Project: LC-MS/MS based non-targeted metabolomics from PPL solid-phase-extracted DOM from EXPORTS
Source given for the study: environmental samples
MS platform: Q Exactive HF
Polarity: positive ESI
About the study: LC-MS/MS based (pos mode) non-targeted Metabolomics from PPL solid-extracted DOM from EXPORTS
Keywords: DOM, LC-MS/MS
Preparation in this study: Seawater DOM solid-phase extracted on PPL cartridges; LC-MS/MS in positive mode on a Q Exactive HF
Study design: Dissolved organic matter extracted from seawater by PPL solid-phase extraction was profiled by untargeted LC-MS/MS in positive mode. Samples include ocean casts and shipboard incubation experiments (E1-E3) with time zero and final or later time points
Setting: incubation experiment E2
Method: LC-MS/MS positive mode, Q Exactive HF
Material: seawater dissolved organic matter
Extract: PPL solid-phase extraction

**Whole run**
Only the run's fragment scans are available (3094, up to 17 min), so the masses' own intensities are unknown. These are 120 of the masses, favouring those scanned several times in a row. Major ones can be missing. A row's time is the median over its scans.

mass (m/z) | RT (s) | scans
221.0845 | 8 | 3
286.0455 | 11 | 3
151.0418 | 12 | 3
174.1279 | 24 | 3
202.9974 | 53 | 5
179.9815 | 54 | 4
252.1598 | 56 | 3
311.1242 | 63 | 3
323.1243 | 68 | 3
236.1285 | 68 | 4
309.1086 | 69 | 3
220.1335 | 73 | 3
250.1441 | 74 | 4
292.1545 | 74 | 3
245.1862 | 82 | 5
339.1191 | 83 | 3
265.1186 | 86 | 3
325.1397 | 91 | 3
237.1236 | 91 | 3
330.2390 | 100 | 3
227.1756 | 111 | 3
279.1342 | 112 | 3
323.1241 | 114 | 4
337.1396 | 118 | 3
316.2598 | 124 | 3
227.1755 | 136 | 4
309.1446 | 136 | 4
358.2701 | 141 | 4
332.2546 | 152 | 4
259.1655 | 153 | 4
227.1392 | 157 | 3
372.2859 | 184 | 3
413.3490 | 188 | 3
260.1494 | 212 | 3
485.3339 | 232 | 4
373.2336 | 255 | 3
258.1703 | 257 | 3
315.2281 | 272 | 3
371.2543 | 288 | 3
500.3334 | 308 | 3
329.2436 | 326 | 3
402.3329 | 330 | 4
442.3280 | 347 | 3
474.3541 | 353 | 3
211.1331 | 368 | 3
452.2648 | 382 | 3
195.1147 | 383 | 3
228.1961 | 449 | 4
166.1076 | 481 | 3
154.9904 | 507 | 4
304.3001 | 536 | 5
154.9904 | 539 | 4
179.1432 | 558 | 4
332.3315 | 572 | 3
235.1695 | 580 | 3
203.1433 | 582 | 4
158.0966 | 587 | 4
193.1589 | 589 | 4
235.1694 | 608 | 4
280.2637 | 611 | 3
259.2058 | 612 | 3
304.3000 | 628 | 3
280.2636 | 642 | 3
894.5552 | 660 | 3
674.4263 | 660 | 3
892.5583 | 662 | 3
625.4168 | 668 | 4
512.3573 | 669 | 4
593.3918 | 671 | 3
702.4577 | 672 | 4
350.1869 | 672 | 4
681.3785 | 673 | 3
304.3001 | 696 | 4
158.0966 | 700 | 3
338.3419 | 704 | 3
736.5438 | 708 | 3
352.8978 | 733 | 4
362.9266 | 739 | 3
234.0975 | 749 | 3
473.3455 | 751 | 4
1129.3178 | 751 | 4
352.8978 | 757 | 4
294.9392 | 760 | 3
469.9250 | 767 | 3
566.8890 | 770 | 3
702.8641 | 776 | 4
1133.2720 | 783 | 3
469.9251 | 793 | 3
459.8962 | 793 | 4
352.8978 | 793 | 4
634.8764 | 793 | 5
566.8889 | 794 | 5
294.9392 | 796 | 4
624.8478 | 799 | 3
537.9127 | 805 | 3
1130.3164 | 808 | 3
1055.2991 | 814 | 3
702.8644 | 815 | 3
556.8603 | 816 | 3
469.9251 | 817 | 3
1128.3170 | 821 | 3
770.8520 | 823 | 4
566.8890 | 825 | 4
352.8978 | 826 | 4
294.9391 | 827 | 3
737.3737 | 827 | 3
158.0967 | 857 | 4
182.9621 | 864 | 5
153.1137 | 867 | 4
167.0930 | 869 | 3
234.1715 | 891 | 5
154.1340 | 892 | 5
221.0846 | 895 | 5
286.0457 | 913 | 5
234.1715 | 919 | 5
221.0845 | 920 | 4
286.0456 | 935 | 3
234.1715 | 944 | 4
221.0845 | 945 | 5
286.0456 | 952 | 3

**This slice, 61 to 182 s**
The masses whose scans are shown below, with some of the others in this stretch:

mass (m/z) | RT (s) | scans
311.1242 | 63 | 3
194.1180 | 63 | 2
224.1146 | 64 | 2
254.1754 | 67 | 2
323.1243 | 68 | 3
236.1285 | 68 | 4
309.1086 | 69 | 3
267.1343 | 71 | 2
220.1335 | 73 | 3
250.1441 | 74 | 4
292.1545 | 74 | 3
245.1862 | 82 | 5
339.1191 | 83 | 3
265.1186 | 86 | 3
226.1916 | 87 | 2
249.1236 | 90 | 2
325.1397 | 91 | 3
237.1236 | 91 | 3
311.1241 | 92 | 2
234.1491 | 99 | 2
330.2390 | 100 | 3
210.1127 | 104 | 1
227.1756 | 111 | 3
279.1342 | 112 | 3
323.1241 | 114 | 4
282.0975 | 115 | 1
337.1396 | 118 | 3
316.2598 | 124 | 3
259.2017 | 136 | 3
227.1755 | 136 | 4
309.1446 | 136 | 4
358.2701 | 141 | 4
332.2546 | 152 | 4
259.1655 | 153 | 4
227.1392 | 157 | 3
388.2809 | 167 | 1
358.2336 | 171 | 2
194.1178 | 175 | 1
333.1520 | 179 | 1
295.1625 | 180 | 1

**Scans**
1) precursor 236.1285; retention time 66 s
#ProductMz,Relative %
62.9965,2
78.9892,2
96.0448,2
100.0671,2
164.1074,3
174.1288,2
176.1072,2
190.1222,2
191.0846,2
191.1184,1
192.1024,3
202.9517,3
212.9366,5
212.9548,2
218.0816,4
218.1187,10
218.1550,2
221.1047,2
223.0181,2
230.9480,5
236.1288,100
Mass differences fit H2O to 218.1187, C2H4O2 to 176.1072. Assigned ions: 218.1187 C13H16NO2+, 192.1024 C11H14NO2+, 164.1074 C10H14NO+, 96.0448 C5H6NO+. Tentative composition C13H18NO3+.

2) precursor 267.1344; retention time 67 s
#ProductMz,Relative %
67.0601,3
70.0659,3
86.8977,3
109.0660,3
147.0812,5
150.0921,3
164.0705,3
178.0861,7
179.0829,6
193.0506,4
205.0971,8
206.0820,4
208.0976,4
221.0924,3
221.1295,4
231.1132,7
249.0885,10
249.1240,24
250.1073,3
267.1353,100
Mass differences fit H2O to 249.1240, 2 H2O to 231.1132, CH2O2 to 221.1295, C2H6O to 221.0924. Assigned product ions: 249.1240 C13H17N2O3+, 231.1132 C13H15N2O2+, 205.0971 C11H13N2O2+. Ion C13H19N2O4+, likely [M+H]+ of C13H18N2O4; structure open. Estimated probability 0.77.
Ranked candidates for C13H18N2O4 [M+H]+:
- COc1cc(OC)nc(C2CCCCC2C(=O)O)n1: 14%
- not listed: 86%

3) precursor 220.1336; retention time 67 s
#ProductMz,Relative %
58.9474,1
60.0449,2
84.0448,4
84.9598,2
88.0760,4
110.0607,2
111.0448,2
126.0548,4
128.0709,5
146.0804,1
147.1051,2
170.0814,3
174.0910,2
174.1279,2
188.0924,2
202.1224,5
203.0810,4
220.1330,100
Mass differences fit CH2O2 to 174.1279. Fragment formulas: 202.1224 C13H16NO+, 128.0709 C6H10NO2+, 126.0548 C6H8NO2+, 88.0760 C4H10NO+. Ion C13H18NO2+, likely [M+H]+ of C13H17NO2; structure open. Estimated probability 0.76.

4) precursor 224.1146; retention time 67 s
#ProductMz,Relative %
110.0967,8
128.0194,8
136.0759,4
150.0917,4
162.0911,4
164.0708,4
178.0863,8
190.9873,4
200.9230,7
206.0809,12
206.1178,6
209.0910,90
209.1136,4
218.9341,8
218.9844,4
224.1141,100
Ion C9H14N5O2+, likely [M+H]+ of C9H13N5O2; structure open. Estimated probability 0.79.
Ranked candidates for C9H13N5O2 [M+H]+:
- 8-(dimethylamino)-3,7-dimethylpurine-2,6-dione, CN(C)c1nc2c(c(=O)[nH]c(=O)n2C)n1C: 12%
- 8-(dimethylamino)-1,3-dimethyl-7H-purine-2,6-dione, CN(C)c1nc2c([nH]1)c(=O)n(C)c(=O)n2C: 7%
- CN(C)c1nc2[nH]c(=O)n(C)c(=O)c2n1C (in silico): 3%
- not listed: 78%

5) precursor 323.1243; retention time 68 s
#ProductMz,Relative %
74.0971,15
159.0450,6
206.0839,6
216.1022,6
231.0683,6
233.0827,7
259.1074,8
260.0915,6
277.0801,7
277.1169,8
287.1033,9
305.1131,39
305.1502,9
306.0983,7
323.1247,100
Mass differences fit NH3 to 306.0983, 2 H2O to 287.1033. Fragments: 306.0983 C15H16NO6+, 287.1033 C15H15N2O4+, 216.1022 C13H14NO2+, 74.0971 C4H12N+. Composition C15H19N2O6+; not identified further.

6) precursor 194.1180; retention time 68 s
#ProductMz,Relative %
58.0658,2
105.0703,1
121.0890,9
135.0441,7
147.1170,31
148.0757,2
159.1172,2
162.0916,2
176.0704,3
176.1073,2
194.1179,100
Mass differences fit C3H9N to 135.0441. Assigned product ions: 176.1073 C11H14NO+, 162.0916 C10H12NO+, 148.0757 C9H10NO+, 135.0441 C8H7O2+. Composition C11H16NO2+; not identified further.

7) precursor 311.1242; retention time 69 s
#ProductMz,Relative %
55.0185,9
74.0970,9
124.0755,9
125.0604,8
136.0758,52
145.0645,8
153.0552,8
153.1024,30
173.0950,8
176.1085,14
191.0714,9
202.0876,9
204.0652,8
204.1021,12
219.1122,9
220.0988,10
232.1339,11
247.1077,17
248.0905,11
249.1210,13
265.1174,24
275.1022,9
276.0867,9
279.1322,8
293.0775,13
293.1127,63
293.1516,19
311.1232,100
Mass differences fit H2O + NH3 to 276.0867, CH2O2 + H2O to 247.1077. Fragment formulas: 153.1024 C8H13N2O+, 136.0758 C8H10NO+. Ion C14H19N2O6+, likely [M+H]+ of C14H18N2O6; structure open.

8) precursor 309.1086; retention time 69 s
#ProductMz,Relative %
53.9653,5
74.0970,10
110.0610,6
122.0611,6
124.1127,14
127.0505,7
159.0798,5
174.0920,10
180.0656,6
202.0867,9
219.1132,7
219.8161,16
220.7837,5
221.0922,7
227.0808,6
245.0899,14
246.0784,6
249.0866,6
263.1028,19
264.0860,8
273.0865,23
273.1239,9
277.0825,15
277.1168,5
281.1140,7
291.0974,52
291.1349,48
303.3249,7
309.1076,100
Mass differences fit CO to 281.1140, CH4O to 277.0825, CH2O2 to 263.1028, C5H7NO3 to 180.0656. Assigned ions: 277.0825 C13H13N2O5+, 263.1028 C13H15N2O4+. Ion C14H17N2O6+, likely [M+H]+ of C14H16N2O6; structure open.

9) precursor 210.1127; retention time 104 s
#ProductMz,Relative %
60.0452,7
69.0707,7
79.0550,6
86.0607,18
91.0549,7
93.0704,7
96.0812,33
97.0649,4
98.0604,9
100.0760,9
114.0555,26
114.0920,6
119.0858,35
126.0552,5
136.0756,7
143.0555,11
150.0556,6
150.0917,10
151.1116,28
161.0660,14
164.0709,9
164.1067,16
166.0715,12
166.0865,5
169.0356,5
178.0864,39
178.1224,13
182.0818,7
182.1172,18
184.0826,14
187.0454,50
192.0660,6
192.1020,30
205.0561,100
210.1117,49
Mass differences fit H2O to 192.1020, CO to 182.1172, CH4O to 178.0864, CH2O2 to 164.1067. Fragment formulas: 192.1020 C11H14NO2+, 178.0864 C10H12NO2+, 151.1116 C10H15O+, 119.0858 C9H11+, 114.0555 C5H8NO2+, 96.0812 C6H10N+. Tentative composition C11H16NO3+. Estimated probability 0.83.

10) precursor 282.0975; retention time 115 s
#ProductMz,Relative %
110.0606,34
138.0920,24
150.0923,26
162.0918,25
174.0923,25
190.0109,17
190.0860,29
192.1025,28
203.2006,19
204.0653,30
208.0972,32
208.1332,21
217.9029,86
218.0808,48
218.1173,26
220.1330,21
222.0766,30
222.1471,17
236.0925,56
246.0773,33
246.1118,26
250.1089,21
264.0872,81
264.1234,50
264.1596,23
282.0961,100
Mass differences fit H2O to 264.0872, 2 H2O to 246.0773, CH2O2 to 236.0925, C2H2O3 to 208.0972. Peaks explained: 264.0872 C13H14NO5+, 246.0773 C13H12NO4+, 236.0925 C12H14NO4+, 208.0972 C11H14NO3+, 204.0653 C11H10NO3+, 110.0606 C6H8NO+. Ion C13H16NO6+, likely [M+H]+ of C13H15NO6; structure open. Estimated probability 0.83.

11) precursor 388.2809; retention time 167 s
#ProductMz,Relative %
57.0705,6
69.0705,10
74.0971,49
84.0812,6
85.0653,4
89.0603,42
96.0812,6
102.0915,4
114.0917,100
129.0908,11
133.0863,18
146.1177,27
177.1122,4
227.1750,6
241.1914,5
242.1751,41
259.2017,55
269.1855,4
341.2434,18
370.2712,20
Mass differences fit H2O to 370.2712. Assigned ions: 370.2712 C19H36N3O4+, 259.2017 C13H27N2O3+, 242.1751 C13H24NO3+, 146.1177 C7H16NO2+, 114.0917 C6H12NO+, 74.0971 C4H12N+. Ion C19H38N3O5+, likely [M+H]+ of C19H37N3O5; structure open. Estimated probability 0.85.

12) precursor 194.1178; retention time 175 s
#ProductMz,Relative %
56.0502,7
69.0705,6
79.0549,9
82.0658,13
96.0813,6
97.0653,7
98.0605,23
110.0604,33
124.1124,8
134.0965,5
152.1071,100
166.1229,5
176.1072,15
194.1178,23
Peaks explained: 152.1071 C9H14NO+, 110.0604 C6H8NO+. Composition C11H16NO2+; not identified further. Estimated probability 1.00.

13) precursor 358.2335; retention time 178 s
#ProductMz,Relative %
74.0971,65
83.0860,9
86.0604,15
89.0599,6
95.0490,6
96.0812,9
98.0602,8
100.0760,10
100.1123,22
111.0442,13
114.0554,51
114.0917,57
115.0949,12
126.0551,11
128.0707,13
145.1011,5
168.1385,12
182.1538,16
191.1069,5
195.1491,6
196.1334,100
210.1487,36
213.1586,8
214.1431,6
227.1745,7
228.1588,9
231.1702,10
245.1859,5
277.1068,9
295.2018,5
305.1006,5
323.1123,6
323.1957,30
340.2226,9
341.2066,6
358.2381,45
Fragments: 196.1334 C11H18NO2+, 114.0917 C6H12NO+, 114.0554 C5H8NO2+, 74.0971 C4H12N+. Composition C17H32N3O5+; not identified further. Estimated probability 0.94.

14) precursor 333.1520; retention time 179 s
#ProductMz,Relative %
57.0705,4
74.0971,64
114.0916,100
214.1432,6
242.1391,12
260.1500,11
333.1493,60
Fragments with one fitting formula: 114.0916 C6H12NO+, 74.0971 C4H12N+. Formula: undetermined. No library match.

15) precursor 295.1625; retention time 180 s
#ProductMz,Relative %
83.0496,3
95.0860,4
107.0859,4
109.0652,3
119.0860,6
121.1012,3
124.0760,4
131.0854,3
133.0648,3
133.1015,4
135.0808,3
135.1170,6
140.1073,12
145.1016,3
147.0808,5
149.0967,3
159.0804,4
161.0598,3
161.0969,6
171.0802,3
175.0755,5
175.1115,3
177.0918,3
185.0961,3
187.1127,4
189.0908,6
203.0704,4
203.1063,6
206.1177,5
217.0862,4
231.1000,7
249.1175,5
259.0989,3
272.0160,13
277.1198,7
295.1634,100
Fragments with one fitting formula: 140.1073 C8H14NO+, 135.1170 C10H15+, 124.0760 C7H10NO+, 107.0859 C8H11+, 95.0860 C7H11+. Formula: undetermined. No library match.

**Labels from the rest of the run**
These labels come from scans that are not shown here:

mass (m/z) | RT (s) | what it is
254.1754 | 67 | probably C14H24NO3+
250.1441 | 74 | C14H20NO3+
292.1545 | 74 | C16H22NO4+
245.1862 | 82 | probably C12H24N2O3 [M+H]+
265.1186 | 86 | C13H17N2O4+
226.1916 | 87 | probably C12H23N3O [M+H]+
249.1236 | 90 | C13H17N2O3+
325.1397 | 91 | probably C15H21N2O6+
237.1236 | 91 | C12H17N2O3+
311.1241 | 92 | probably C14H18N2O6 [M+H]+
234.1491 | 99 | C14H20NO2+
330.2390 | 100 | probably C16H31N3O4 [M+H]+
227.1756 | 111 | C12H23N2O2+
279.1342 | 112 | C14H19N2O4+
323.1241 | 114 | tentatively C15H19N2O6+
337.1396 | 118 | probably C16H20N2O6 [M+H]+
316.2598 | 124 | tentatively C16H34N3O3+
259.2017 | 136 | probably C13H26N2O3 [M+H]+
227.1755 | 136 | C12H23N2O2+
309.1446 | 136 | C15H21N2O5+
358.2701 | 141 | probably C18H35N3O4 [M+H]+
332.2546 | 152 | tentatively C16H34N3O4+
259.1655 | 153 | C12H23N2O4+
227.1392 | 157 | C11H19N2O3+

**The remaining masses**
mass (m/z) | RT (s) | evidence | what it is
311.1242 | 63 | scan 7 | probably C14H18N2O6 [M+H]+
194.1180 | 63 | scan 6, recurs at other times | probably C11H16NO2+ (perhaps background, or a peak's tail)
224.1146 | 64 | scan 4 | probably C9H13N5O2 [M+H]+
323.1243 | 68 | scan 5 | probably C15H19N2O6+
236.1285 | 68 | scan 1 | tentatively C13H18NO3+
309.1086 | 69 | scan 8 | probably C14H16N2O6 [M+H]+
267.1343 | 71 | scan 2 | probably C13H18N2O4 [M+H]+
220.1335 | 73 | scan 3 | probably C13H17NO2 [M+H]+
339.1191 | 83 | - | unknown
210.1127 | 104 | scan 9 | tentatively C11H16NO3+
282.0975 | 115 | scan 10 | probably C13H15NO6 [M+H]+
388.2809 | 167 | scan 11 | probably C19H37N3O5 [M+H]+
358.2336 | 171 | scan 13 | C17H32N3O5+
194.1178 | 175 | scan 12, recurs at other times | C11H16NO2+ (perhaps background, or a peak's tail)
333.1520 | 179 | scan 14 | unknown
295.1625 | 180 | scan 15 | unknown